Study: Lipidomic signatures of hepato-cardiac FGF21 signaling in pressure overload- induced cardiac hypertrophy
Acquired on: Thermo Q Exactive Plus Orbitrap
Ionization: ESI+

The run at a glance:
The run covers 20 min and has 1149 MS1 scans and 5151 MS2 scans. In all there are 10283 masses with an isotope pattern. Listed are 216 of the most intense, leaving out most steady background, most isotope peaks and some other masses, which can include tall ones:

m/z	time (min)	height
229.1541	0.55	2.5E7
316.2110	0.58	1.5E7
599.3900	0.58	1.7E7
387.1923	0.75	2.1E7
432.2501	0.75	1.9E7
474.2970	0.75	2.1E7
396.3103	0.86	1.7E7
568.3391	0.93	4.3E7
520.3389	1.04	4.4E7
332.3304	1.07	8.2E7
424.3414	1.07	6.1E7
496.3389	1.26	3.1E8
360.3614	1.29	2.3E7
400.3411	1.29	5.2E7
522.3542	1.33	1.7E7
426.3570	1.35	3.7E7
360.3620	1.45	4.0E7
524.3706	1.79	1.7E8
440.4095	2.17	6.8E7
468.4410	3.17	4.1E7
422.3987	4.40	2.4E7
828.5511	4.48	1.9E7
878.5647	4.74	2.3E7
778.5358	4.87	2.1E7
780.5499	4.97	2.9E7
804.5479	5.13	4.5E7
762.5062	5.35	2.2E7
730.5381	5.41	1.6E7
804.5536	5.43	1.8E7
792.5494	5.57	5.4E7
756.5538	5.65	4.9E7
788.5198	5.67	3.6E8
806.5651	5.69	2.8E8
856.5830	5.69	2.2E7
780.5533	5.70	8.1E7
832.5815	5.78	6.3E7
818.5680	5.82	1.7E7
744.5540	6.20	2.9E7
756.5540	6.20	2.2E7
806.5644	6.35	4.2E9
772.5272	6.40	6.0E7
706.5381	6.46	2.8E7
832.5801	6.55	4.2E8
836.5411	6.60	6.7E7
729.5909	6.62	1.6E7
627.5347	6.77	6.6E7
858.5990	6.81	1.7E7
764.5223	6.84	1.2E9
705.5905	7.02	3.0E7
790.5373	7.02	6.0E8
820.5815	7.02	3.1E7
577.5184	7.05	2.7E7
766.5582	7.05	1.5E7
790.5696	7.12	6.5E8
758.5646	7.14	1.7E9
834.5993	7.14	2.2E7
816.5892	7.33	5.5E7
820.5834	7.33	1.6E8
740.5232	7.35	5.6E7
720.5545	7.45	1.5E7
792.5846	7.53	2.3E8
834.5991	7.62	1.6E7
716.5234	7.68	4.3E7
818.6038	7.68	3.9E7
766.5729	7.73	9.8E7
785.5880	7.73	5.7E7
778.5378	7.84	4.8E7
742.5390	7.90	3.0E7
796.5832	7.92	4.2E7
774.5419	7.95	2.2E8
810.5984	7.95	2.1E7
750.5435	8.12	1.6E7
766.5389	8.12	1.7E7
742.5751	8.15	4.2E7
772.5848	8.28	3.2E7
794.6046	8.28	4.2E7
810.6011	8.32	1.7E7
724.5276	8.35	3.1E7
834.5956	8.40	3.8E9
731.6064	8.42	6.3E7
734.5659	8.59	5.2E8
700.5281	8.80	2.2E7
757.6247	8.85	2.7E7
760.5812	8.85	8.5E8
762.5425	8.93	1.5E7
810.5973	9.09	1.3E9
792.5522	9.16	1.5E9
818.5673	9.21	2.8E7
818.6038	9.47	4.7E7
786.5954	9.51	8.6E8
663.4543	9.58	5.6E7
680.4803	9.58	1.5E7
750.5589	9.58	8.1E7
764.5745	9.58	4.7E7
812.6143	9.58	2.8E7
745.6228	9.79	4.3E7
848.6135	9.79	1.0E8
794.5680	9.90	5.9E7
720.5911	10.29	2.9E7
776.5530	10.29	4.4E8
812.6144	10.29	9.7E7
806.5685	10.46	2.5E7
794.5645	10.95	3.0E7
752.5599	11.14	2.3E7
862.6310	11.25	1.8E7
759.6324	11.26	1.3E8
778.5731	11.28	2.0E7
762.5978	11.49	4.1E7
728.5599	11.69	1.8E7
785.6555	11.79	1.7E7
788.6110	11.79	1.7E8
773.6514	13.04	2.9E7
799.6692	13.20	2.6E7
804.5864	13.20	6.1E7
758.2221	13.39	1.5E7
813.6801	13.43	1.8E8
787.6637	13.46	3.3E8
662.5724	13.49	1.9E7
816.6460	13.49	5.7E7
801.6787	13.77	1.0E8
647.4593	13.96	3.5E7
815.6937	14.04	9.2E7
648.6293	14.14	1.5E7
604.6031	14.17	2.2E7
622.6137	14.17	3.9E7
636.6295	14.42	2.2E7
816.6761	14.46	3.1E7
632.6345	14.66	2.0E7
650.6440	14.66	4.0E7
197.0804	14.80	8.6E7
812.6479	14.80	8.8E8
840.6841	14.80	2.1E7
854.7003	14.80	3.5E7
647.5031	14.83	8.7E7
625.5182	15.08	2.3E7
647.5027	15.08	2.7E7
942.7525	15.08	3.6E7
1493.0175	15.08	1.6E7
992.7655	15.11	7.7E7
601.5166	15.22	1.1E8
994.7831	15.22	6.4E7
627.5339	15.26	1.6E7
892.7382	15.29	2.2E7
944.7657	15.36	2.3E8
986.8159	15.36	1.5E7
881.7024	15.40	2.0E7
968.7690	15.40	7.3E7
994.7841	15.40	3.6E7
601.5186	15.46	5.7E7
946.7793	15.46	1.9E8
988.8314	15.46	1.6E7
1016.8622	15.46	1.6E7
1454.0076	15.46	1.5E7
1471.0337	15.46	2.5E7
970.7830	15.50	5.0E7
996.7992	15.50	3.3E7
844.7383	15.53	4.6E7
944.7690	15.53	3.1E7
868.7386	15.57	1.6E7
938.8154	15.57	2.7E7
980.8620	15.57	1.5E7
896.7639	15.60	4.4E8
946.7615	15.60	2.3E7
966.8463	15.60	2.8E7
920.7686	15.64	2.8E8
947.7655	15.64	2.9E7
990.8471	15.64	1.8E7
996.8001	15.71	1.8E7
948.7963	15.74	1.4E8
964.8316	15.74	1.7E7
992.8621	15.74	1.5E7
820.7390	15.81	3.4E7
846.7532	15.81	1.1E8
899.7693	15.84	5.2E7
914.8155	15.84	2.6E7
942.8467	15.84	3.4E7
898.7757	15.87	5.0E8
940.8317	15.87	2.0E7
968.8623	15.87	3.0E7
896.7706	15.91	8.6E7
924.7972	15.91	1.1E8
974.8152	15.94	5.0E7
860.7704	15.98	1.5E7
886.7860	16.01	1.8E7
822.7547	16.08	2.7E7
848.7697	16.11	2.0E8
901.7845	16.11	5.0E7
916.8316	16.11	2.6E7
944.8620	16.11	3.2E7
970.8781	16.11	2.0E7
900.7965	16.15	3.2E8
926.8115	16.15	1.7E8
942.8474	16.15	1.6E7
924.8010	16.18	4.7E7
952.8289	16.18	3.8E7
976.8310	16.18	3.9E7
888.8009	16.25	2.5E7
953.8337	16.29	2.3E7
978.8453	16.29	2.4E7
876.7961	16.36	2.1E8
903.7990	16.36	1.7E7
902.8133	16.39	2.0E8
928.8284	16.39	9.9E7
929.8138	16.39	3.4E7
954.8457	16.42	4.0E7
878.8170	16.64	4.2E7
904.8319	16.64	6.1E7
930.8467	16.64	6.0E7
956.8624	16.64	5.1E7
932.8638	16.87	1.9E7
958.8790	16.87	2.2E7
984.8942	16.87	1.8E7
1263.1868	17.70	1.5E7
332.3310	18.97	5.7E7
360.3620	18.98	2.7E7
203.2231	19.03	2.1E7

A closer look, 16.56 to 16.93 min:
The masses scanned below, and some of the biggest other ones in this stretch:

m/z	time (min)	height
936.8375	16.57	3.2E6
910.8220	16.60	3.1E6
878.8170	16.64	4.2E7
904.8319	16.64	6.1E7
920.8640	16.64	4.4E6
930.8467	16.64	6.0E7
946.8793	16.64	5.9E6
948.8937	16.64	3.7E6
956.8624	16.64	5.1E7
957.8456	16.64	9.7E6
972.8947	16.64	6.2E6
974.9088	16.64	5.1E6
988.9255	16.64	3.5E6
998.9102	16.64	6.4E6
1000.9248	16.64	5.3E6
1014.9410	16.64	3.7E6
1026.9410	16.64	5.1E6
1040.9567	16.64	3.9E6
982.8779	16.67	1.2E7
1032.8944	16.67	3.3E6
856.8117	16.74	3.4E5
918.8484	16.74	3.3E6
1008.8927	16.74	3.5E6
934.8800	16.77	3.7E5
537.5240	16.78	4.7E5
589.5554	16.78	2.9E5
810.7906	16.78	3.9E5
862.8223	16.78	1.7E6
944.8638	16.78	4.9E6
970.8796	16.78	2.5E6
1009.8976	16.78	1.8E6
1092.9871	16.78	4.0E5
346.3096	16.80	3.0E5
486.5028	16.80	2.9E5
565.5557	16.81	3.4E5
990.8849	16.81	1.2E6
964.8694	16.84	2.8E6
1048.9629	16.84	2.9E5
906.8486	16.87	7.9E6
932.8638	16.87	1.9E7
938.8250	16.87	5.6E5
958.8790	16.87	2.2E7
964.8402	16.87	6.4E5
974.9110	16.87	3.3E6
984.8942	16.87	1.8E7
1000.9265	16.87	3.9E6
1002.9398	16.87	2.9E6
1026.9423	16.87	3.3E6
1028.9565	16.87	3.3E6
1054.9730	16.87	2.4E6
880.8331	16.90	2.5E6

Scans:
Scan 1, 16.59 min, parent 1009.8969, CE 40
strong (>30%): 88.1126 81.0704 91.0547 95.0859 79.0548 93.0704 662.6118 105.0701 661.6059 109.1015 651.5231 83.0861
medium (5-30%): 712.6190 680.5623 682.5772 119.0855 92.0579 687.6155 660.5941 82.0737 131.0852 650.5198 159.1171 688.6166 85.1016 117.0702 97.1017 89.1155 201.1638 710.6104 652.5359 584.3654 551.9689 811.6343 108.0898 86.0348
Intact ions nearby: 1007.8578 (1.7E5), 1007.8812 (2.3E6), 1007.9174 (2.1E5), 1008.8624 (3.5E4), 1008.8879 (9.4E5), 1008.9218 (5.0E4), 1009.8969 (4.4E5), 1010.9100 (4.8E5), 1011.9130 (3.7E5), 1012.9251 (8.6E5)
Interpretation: Composition C65H118NO6+; not identified further. The selected precursor is its M+1 isotope peak. Estimated probability 0.96.

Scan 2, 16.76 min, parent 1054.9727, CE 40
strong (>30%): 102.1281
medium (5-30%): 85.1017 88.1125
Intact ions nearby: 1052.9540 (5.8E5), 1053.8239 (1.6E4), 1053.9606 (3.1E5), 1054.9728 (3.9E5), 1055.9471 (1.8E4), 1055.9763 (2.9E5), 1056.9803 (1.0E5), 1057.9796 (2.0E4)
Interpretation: Tentative composition C68H128NO6+. Estimated probability 0.83.

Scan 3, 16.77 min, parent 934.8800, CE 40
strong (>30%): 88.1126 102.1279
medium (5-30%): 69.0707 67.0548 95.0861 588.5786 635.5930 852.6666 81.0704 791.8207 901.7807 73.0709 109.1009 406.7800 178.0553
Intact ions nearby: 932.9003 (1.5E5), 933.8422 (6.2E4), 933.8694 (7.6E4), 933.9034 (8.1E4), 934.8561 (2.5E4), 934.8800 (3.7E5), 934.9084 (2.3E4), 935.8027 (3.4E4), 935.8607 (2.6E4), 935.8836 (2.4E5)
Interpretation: Tentative composition C59H116NO6+. Estimated probability 0.61.

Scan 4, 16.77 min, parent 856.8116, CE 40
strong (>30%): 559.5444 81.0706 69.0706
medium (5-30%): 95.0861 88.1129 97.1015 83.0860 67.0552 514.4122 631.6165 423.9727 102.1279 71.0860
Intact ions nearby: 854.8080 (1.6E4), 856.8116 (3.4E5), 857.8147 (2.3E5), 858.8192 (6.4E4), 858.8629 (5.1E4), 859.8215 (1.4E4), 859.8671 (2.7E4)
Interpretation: By mass alone: 97.1015 C7H13+, 95.0861 C7H11+, 88.1129 C5H14N+, 81.0706 C6H9+, 69.0706 C5H9+.

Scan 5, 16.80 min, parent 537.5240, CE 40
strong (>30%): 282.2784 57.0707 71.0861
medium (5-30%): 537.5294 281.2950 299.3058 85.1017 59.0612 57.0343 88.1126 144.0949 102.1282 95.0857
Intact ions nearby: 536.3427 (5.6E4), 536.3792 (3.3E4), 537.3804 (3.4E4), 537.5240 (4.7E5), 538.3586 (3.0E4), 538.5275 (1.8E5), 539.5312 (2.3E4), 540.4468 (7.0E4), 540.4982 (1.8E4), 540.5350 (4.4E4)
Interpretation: By mass alone: 85.1017 C6H13+, 71.0861 C5H11+, 59.0612 C2H7N2+, 57.0707 C4H9+, 57.0343 C3H5O+.

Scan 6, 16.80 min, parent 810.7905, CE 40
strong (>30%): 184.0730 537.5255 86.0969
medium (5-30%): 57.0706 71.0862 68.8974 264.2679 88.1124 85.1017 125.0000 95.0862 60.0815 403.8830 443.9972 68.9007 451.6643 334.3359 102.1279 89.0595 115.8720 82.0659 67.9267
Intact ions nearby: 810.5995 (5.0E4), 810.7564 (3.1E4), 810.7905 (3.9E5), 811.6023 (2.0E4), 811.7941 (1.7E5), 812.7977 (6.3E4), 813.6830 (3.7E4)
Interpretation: By mass alone: 88.1124 C5H14N+, 86.0969 C5H12N+, 85.1017 C6H13+, 71.0862 C5H11+, 57.0706 C4H9+.

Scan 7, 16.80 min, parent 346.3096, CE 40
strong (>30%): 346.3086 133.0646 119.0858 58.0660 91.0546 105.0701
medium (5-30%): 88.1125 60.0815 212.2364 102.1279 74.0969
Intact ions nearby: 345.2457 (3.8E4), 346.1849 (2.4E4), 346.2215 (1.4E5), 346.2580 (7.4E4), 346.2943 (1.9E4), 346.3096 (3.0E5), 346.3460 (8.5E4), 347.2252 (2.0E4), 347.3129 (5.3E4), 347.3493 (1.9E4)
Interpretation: Ranked ion formulas (unconfirmed): C23H40NO+, score 0.94. If right, neutral C23H39NO, [M+H]+. Under C23H40NO+: assigned ions: 133.0646 C9H9O+, 119.0858 C9H11+. The spectrum may be mixed.

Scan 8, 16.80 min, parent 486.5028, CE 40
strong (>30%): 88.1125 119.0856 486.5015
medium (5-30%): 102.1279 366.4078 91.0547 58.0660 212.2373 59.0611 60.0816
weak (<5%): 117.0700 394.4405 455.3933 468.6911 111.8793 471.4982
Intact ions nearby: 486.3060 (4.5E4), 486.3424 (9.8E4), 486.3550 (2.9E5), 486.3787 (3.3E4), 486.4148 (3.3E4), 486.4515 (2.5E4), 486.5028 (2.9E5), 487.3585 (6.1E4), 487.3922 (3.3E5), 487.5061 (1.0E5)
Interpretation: Ranked ion formulas (unconfirmed): C34H64N+, score 0.92. Under C34H64N+: fragment formulas: 119.0856 C9H11+, 102.1279 C6H16N+, 91.0547 C7H7+, 88.1125 C5H14N+. The spectrum may be mixed.

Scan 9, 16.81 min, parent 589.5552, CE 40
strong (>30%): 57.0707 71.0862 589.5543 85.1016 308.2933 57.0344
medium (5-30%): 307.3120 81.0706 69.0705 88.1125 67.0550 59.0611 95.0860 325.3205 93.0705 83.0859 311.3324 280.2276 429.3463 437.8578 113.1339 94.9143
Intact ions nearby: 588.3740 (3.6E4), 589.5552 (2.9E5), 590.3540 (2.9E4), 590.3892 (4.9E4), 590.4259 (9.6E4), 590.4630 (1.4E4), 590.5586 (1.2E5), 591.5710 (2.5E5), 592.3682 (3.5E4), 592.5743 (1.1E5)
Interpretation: Composition C39H73O3+; not identified further. A better scan would help confirm this. Estimated probability 0.94.

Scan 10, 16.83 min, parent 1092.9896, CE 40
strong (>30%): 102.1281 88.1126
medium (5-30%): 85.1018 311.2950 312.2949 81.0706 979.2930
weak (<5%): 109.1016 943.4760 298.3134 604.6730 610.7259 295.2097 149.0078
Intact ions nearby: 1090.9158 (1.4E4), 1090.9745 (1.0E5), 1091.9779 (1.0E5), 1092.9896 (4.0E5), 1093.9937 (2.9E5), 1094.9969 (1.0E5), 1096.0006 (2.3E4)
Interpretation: By mass alone: 102.1281 C6H16N+, 88.1126 C5H14N+, 85.1018 C6H13+, 81.0706 C6H9+.

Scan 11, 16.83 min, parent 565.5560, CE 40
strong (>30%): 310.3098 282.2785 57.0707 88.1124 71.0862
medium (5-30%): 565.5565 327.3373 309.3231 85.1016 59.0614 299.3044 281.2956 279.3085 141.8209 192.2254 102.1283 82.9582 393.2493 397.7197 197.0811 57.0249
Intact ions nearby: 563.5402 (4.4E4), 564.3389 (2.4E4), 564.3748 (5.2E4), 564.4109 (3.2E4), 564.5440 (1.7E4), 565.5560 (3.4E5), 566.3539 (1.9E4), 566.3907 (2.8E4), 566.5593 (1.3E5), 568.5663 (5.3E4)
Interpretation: By mass alone: 88.1124 C5H14N+, 85.1016 C6H13+, 71.0862 C5H11+, 59.0614 C2H7N2+, 57.0707 C4H9+.

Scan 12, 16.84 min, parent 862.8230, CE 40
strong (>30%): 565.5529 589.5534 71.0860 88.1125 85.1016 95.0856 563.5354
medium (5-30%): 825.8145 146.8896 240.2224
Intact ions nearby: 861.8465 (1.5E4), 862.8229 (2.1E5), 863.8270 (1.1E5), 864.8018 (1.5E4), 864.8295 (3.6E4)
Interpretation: Peaks explained: 95.0856 C7H11+, 85.1016 C6H13+, 71.0860 C5H11+. Composition C55H108NO5+; not identified further.

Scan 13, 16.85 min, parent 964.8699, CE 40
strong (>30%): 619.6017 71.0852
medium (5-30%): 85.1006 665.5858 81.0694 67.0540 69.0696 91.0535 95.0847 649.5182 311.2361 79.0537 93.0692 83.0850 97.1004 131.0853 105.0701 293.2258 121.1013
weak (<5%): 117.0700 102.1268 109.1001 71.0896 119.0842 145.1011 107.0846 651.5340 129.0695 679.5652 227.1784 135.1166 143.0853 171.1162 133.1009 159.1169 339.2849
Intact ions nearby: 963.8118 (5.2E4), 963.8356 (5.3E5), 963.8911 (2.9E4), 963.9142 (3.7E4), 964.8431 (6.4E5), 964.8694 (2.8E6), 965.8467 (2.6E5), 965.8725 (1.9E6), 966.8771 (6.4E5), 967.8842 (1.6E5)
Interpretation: Assigned ions: 619.6017 C41H79O3+, 85.1006 C6H13+, 71.0852 C5H11+. Tentative composition C63H114NO5+.

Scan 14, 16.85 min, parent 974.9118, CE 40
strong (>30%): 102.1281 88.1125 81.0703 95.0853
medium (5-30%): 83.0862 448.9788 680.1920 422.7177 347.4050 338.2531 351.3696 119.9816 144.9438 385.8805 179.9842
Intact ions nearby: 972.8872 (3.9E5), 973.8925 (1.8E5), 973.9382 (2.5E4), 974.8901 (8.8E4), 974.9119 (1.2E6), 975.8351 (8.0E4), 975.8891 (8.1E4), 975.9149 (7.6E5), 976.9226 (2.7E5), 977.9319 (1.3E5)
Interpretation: Assigned ions: 95.0853 C7H11+, 81.0703 C6H9+. Tentative composition C62H120NO6+. Estimated probability 0.76.

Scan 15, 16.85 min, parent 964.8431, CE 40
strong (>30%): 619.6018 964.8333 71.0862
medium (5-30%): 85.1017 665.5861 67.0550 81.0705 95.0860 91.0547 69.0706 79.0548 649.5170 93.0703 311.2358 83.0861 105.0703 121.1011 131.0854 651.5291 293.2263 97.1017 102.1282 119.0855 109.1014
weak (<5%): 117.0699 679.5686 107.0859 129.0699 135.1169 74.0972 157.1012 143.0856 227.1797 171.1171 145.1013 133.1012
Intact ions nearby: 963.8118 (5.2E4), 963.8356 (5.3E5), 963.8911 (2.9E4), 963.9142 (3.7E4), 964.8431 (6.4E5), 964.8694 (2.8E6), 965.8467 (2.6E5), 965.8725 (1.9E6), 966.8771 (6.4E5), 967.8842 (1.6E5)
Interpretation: By mass alone: 95.0860 C7H11+, 85.1017 C6H13+, 81.0705 C6H9+, 71.0862 C5H11+, 67.0550 C5H7+. The spectrum may be mixed.

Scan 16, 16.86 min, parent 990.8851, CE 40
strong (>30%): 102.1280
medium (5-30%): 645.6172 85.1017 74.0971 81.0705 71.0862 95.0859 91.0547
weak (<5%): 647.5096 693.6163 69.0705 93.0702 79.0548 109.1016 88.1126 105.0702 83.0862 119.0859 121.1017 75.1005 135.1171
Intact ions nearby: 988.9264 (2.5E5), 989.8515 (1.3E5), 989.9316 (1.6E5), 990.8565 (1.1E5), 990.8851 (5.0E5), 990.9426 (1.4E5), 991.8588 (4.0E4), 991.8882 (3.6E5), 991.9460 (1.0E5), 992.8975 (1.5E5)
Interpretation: Assigned ions: 645.6172 C43H81O3+, 95.0859 C7H11+, 91.0547 C7H7+, 85.1017 C6H13+, 81.0705 C6H9+, 71.0862 C5H11+. Tentative composition C65H116NO5+. Estimated probability 0.57.

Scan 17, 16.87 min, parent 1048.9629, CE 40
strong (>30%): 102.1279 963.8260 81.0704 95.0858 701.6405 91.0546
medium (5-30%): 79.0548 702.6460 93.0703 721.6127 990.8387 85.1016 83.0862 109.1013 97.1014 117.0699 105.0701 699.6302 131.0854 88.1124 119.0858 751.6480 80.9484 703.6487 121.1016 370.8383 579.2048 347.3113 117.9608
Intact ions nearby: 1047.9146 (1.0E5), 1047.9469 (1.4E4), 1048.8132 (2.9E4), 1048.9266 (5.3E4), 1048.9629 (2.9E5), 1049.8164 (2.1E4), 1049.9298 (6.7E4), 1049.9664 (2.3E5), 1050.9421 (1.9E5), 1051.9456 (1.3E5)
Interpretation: By mass alone: 102.1279 C6H16N+, 95.0858 C7H11+, 91.0546 C7H7+, 81.0704 C6H9+, 79.0548 C6H7+. Commonly read as 91.0546 (benzyl or tropylium), though other structures fit.

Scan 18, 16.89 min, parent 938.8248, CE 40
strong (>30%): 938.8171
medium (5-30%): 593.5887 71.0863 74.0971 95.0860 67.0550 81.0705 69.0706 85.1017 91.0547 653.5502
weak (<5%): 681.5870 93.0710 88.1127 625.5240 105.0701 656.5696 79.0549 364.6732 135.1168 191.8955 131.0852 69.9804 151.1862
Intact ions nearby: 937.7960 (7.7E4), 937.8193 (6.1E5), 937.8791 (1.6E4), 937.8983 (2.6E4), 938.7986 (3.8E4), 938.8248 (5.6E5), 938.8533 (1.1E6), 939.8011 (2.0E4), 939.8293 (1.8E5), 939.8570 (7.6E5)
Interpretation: Tentative composition C59H110NaO6+. The spectrum may be mixed.

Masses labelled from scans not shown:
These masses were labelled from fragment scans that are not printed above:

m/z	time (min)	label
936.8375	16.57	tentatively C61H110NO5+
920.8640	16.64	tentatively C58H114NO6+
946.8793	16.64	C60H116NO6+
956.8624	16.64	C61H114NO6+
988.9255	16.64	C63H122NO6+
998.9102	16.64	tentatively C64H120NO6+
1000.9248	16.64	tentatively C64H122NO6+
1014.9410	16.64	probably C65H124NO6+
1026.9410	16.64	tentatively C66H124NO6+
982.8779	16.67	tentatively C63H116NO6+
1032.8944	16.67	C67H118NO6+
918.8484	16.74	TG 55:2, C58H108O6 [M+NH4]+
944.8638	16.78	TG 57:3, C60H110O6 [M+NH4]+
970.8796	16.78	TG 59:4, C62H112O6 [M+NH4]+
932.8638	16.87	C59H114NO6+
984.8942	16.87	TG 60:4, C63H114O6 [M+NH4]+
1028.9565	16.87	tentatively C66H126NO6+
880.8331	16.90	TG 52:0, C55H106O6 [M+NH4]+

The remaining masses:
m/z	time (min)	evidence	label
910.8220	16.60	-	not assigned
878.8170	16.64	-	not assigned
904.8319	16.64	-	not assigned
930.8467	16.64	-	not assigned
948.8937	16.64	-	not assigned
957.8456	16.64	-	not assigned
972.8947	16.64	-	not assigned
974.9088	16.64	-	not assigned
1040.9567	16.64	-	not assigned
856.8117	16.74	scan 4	not assigned
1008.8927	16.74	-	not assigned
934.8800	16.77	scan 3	tentatively C59H116NO6+
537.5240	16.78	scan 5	not assigned
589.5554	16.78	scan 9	probably C39H73O3+
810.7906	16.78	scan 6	not assigned
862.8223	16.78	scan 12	probably C55H108NO5+
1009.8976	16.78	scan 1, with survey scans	probably an isotope peak of 1008.8927
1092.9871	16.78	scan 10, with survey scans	probably an isotope peak of 1090.9729
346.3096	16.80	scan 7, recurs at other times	not assigned (perhaps background, or a peak's tail)
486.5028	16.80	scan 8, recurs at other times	not assigned (perhaps background, or a peak's tail)
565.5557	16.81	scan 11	not assigned
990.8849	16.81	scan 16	tentatively C65H116NO5+
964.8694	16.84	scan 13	tentatively C63H114NO5+
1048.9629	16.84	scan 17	not assigned
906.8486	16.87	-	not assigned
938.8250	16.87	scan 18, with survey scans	probably an isotope peak of 937.8196
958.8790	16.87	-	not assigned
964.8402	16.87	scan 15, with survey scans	probably an isotope peak of 963.8351
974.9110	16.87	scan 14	tentatively C62H120NO6+
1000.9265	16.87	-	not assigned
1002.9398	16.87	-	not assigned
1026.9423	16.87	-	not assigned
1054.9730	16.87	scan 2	tentatively C68H128NO6+